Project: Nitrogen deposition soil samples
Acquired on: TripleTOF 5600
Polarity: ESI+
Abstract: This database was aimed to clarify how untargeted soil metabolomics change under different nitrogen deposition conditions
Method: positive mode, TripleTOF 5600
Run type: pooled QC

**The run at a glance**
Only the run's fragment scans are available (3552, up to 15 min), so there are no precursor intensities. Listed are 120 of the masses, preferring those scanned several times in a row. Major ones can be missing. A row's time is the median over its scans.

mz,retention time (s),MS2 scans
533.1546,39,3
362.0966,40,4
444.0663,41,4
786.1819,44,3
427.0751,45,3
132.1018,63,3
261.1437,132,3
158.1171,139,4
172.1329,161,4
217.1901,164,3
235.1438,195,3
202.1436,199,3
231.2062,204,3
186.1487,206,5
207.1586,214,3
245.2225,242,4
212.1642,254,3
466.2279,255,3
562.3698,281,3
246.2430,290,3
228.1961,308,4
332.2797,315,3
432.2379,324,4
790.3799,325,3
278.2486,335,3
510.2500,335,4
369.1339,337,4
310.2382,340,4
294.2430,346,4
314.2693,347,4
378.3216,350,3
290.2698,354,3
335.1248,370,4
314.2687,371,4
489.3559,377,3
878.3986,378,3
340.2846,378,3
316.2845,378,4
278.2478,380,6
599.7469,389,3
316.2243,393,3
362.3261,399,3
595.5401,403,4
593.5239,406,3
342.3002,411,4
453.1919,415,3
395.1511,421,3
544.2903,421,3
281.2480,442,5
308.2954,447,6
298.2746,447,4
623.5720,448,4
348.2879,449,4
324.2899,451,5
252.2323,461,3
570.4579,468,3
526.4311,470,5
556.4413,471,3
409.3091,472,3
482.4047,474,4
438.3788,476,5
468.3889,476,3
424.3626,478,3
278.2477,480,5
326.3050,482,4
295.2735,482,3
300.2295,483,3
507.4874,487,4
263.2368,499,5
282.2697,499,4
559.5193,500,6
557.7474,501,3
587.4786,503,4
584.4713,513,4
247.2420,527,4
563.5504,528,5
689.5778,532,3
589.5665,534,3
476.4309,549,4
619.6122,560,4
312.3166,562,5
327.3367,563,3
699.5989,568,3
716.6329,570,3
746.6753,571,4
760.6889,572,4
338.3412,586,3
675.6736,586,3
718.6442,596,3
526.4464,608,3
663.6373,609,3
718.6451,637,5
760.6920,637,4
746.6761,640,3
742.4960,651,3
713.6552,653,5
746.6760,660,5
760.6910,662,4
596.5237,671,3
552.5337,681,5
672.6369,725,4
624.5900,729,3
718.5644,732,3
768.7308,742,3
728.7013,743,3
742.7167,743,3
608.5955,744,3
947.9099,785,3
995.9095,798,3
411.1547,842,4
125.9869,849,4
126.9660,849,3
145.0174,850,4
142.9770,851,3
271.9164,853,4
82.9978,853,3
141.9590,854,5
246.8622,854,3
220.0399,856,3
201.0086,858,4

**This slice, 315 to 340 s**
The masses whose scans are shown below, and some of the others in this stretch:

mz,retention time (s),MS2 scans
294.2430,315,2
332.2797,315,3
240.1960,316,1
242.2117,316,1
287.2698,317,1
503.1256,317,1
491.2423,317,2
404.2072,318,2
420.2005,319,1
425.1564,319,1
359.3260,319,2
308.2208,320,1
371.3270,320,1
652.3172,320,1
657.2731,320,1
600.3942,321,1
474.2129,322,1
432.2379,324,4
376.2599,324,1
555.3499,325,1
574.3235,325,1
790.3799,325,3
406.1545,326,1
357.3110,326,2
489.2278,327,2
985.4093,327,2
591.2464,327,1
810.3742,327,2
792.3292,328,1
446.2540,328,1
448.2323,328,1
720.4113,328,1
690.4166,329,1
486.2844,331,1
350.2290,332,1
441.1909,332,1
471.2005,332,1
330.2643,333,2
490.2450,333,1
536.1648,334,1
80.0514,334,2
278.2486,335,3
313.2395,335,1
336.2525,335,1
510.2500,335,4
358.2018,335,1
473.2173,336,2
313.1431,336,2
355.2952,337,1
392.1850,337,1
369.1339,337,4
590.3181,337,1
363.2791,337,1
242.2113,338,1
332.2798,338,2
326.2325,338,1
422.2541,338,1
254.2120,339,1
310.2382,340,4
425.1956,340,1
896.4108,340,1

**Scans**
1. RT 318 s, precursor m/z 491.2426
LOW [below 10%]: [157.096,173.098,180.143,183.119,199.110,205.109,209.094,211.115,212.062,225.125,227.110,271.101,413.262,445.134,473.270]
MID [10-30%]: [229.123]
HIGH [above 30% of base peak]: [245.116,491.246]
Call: C30H35O6+; most likely C30H34O6 as [M+H]+. No structure assigned. Likely class: Prenol lipids. This scan alone may not settle the call.
Peaks:
  199.110: C14H15O+
  229.123: C15H17O2+
  245.116: C15H17O3+
  491.246: C30H35O6+ (precursor)

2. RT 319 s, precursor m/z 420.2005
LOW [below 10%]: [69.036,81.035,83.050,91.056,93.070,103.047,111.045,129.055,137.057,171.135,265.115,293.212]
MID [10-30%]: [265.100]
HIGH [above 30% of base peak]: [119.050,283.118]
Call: C22H30NO7+; most likely C22H26O7 as [M+NH4]+. No structure assigned.
Peaks:
  83.050: C5H7O+
  93.070: C7H9+
  111.045: C6H7O2+
  119.050: C8H7O+
  129.055: C6H9O3+
  283.118: C14H19O6+ (loss of C8H11NO)

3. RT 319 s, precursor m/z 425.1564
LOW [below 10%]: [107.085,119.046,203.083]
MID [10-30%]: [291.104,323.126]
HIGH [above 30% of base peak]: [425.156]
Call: Elutes with scan 2, and together they fit one molecule, C22H26O7, as [M+NH4]+ there and [M+Na]+ here. The ion is then C22H26NaO7+.
Peaks:
  119.046: C6H8NaO+
  291.104: C19H15O3+
  425.156: C22H26NaO7+ (precursor)

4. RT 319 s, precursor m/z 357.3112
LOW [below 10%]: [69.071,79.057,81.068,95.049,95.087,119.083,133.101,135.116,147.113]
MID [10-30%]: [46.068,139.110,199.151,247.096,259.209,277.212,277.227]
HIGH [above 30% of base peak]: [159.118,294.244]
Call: Tentative composition C20H41N2O3+.
Peaks:
  69.071: C5H9+
  95.049: C6H7O+
  133.101: C10H13+
  135.116: C10H15+
  147.113: C6H15N2O2+
  159.118: C12H15+
  277.227: C17H29N2O+
  294.244: C18H32NO2+

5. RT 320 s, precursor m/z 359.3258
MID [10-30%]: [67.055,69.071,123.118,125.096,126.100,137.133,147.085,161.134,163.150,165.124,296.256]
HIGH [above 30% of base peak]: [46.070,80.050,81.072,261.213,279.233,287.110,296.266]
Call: Tentative composition C20H43N2O3+. The call may need more than this one scan. Some main peaks are unassigned, so the spectrum may be mixed.

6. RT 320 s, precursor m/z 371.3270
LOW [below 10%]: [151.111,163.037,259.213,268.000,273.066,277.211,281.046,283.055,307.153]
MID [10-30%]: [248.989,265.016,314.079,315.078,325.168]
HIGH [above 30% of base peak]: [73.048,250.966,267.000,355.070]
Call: Likely siloxane background ion.

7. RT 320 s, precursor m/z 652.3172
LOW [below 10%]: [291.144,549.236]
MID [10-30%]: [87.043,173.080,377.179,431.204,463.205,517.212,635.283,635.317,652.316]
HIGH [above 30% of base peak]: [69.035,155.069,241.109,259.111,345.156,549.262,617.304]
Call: Tentative composition C29H50NO15+. Likely class: Carboxylic acids and derivatives.
Peaks:
  87.043: C4H7O2+
  155.069: C8H11O3+
  173.080: C8H13O4+
  241.109: C12H17O5+
  259.111: C19H15O+
  291.144: C13H23O7+
  345.156: C16H25O8+
  377.179: C17H29O9+
  517.212: C20H37O15+ (loss of C9H13N)
  549.236: C28H37O11+
  652.316: C29H50NO15+ (precursor)

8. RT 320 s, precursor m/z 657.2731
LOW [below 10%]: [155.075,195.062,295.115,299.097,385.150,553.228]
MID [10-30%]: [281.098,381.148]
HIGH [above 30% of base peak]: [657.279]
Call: C29H46NaO15+; most likely C29H46O15 as [M+Na]+. No structure assigned. Likely class: Carboxylic acids and derivatives. Another ion of the same compound would help confirm this.
Peaks:
  195.062: C8H12NaO4+
  299.097: C10H19O10+
  657.279: C29H46NaO15+ (precursor)

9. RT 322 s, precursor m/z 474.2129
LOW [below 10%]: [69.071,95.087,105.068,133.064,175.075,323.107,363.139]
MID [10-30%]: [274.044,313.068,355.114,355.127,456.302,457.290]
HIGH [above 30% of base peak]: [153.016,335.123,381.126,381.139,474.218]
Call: Low-mass fragments fit 95.087 C7H11+, 69.071 C5H9+.

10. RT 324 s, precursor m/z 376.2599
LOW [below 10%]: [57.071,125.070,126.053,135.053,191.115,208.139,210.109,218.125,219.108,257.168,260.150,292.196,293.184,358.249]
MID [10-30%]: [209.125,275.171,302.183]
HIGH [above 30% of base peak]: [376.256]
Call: Mass differences fit H2O to 358.249. Low-mass fragments fit 57.071 C4H9+.

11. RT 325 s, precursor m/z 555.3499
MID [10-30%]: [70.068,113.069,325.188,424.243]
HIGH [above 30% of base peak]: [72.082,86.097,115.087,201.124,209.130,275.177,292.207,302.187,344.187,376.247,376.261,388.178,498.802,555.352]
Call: Low-mass fragments fit 115.087 C5H11N2O+, 86.097 C5H12N+, 72.082 C4H10N+. Commonly read as 86.097 (leucine or isoleucine immonium), though other structures fit.

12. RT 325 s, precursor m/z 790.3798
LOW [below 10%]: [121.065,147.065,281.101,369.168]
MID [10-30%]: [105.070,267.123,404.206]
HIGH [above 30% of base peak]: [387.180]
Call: C44H56NO12+; most likely C22H26O6 as [2M+NH4]+. No structure assigned. Another ion of the same compound would help confirm this.
Peaks:
  105.070: C8H9+
  121.065: C8H9O+
  267.123: C14H19O5+
  387.180: C22H27O6+
  404.206: C22H30NO6+

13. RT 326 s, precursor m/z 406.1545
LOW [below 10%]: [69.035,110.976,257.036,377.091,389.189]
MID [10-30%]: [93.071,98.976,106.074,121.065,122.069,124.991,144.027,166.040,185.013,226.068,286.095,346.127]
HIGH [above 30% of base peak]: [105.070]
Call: Low-mass fragments fit 105.070 C8H9+, 93.071 C7H9+, 69.035 C4H5O+.

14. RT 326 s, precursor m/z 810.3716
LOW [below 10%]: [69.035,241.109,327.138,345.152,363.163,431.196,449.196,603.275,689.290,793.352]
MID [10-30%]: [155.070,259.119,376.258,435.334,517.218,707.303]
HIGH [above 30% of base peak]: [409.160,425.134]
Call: Tentatively CC(O)CC(=O)OC(C)CC(=O)OC(C)CC(=O)OC(C)CC(=O)OC(C)CC(=O)OC(C)CC(=O)OC(C)CC(=O)OC(C)CC(=O)OC(C)CC(=O)O (C36H56O19, [M+NH4]+). This scan alone may not settle the call.
Structure candidates for C36H56O19 [M+NH4]+, most likely first:
  CC(O)CC(=O)OC(C)CC(=O)OC(C)CC(=O)OC(C)CC(=O)OC(C)CC(=O)OC(C)CC(=O)OC(C)CC(=O)OC(C)CC(=O)OC(C)CC(=O)O 67%
  not listed 33%
Peaks:
  69.035: C4H5O+
  155.070: C8H11O3+
  259.119: C12H19O6+
  327.138: C23H19O2+
  345.152: C16H25O8+
  363.163: C16H27O9+
  409.160: C31H21O+
  435.334: C23H47O7+
  689.290: C28H49O19+ (loss of C8H11N)
  793.352: C36H57O19+ (loss of NH3)

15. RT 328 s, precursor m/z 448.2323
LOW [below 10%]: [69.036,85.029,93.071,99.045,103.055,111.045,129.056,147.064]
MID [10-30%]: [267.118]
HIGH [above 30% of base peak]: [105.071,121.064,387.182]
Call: Low-mass fragments fit 105.071 C8H9+, 103.055 C8H7+, 93.071 C7H9+, 85.029 C4H5O2+.

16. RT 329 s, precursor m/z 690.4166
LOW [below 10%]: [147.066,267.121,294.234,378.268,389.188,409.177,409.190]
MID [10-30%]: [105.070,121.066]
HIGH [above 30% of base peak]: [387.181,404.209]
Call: Low-mass fragments fit 121.066 C8H9O+, 105.070 C8H9+.

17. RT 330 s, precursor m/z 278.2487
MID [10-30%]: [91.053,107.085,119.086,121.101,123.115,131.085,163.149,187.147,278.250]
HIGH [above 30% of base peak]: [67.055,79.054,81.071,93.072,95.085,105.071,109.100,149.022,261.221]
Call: Likely the lipid FA 18:3 amide (C18H31NO, [M+H]+).
Peaks:
  67.055: C5H7+
  79.054: C6H7+ (loss of C12H25NO)
  81.071: C6H9+ (loss of C12H23NO)
  91.053: C7H7+ (loss of C11H25NO)
  95.085: C7H11+ (loss of C11H21NO)
  105.071: C8H9+ (loss of C10H23NO)
  107.085: C8H11+ (loss of C10H21NO)
  109.100: C8H13+ (loss of C10H19NO)
  119.086: C9H11+ (loss of C9H21NO)
  121.101: C9H13+ (loss of C9H19NO)
  131.085: C10H11+
  163.149: C12H19+ (loss of C6H13NO)
  261.221: C18H29O+ (loss of NH3)
  278.250: C18H32NO+ (precursor)

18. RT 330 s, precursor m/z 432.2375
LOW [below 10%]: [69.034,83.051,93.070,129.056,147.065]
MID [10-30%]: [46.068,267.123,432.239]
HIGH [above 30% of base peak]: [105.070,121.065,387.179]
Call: Tentative composition C24H34NO6+.
Peaks:
  69.034: C4H5O+
  93.070: C7H9+
  105.070: C8H9+
  121.065: C8H9O+
  129.056: C6H9O3+
  147.065: C6H11O4+
  267.123: C14H19O5+ (loss of C10H15NO)
  387.179: C22H27O6+ (loss of C2H7N)
  432.239: C24H34NO6+ (precursor)

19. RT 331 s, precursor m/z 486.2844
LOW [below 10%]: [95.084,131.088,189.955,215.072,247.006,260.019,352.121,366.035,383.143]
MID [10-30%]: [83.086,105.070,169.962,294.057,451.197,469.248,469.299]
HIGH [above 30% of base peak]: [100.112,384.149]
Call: Low-mass fragments fit 105.070 C8H9+, 100.112 C6H14N+, 83.086 C6H11+.

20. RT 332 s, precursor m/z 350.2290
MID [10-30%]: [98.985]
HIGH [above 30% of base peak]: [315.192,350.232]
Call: Tentative composition C18H33NNaO4+. Another ion of the same compound would help confirm this.

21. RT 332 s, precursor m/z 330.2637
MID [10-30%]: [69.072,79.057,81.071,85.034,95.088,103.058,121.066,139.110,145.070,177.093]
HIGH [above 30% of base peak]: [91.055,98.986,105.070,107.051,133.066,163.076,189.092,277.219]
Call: Tentative composition C18H36NO4+.
Peaks:
  81.071: C6H9+
  91.055: C7H7+
  105.070: C8H9+
  107.051: C7H7O+
  121.066: C8H9O+
  133.066: C9H9O+
  163.076: C10H11O2+
  277.219: C18H29O2+ (loss of 2 H2O + NH3)

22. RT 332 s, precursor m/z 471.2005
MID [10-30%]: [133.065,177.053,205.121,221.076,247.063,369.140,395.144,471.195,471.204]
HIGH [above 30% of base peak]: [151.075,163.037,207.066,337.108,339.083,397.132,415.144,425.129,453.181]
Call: Tentative composition C26H31O8+. This scan alone may not settle the call.

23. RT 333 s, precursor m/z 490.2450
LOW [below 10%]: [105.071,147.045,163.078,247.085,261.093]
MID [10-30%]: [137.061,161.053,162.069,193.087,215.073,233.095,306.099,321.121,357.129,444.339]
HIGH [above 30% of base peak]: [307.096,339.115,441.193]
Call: Composition C26H36NO8+; not identified further.
Peaks:
  105.071: C8H9+
  137.061: C8H9O2+
  147.045: C9H7O2+
  193.087: C11H13O3+
  233.095: C17H13O+
  261.093: C18H13O2+
  306.099: C15H16NO6+ (loss of C11H20O2)
  441.193: C25H29O7+

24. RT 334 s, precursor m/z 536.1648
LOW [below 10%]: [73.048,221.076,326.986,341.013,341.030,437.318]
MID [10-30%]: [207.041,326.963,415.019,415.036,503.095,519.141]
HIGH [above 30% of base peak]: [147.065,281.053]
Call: Likely siloxane background ion. This scan alone may not settle the call.

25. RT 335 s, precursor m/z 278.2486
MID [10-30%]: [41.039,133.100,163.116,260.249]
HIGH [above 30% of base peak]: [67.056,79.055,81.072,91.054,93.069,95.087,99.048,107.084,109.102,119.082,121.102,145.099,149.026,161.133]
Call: Composition C18H32NO+; not identified further. This scan alone may not settle the call.

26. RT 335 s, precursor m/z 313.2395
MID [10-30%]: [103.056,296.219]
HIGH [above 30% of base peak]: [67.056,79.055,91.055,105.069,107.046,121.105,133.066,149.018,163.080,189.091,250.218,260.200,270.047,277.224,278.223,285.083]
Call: Tentative composition C18H33O4+. This scan alone may not settle the call. Some main peaks are unassigned, so the spectrum may be mixed.

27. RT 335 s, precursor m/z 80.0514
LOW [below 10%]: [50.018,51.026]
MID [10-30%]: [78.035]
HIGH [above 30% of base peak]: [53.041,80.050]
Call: Composition C5H6N+; not identified further.

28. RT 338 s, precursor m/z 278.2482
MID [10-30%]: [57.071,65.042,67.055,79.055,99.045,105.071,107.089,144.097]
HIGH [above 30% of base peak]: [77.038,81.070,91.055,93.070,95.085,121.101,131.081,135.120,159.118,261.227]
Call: Composition C18H32NO+; not identified further.
Peaks:
  57.071: C4H9+
  67.055: C5H7+
  77.038: C6H5+
  79.055: C6H7+ (loss of C12H25NO)
  81.070: C6H9+ (loss of C12H23NO)
  91.055: C7H7+ (loss of C11H25NO)
  93.070: C7H9+ (loss of C11H23NO)
  95.085: C7H11+ (loss of C11H21NO)
  105.071: C8H9+ (loss of C10H23NO)
  121.101: C9H13+ (loss of C9H19NO)

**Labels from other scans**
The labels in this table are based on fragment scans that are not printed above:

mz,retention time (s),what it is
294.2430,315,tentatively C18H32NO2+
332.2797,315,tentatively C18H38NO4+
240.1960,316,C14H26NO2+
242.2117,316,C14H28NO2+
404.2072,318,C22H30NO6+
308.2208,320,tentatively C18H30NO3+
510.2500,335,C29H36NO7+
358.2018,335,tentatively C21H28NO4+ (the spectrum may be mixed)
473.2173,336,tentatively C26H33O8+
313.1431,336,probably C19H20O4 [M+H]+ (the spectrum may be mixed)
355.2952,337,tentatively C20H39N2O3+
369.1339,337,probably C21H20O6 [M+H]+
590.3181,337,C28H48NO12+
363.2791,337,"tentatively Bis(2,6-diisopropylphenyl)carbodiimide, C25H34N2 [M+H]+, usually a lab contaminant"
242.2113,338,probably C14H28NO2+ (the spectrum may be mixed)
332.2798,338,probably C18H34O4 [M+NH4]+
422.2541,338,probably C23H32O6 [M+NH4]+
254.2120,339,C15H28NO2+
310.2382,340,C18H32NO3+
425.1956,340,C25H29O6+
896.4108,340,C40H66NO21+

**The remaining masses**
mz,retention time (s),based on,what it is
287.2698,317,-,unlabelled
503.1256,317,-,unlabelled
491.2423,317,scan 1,probably C30H34O6 [M+H]+
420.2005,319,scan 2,probably C22H26O7 [M+NH4]+
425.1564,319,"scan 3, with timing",probably [M+Na]+ of the molecule that gives 420.2005 (C22H26O7)
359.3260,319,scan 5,tentatively C20H43N2O3+ (the spectrum may be mixed)
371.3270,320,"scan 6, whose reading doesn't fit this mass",unlabelled
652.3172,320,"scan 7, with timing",probably [M+NH4]+ of the molecule that gives 657.2731 (C29H46O15)
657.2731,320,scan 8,probably C29H46O15 [M+Na]+
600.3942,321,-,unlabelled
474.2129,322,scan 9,unlabelled
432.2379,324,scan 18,tentatively C24H34NO6+
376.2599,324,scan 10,unlabelled
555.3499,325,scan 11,unlabelled
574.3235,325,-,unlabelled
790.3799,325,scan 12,probably C22H26O6 [2M+NH4]+
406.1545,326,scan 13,unlabelled
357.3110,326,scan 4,tentatively C20H41N2O3+
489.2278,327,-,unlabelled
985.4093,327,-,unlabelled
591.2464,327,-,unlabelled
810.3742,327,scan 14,"tentatively CC(O)CC(=O)OC(C)CC(=O)OC(C)CC(=O)OC(C)CC(=O)OC(C)CC(=O)OC(C)CC(=O)OC(C)CC(=O)OC(C)CC(=O)OC(C)CC(=O)O, C36H56O19 [M+NH4]+, usually a lab contaminant"
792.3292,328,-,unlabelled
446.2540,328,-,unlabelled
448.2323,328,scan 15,unlabelled
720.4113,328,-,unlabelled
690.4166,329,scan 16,unlabelled
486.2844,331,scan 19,unlabelled
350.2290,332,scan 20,tentatively C18H33NNaO4+
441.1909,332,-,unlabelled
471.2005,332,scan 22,tentatively C26H31O8+
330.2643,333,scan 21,tentatively C18H36NO4+
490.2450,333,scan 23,C26H36NO8+
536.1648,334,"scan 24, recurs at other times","probably a siloxane background ion (perhaps background, or a peak's tail)"
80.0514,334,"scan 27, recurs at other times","probably C5H6N+ (perhaps background, or a peak's tail)"
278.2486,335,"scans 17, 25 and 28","likely FA 18:3 amide, C18H31NO [M+H]+"
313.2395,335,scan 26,tentatively C18H33O4+ (the spectrum may be mixed)
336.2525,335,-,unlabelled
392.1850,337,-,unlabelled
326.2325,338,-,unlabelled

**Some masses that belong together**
- At 319 s, 2 masses probably come from one molecule, C22H26O7: 420.2005 [M+NH4]+ and 425.1564 [M+Na]+.
- At 320 s, 2 masses probably come from one molecule, C29H46O15: 657.2731 [M+Na]+ and 652.3172 [M+NH4]+.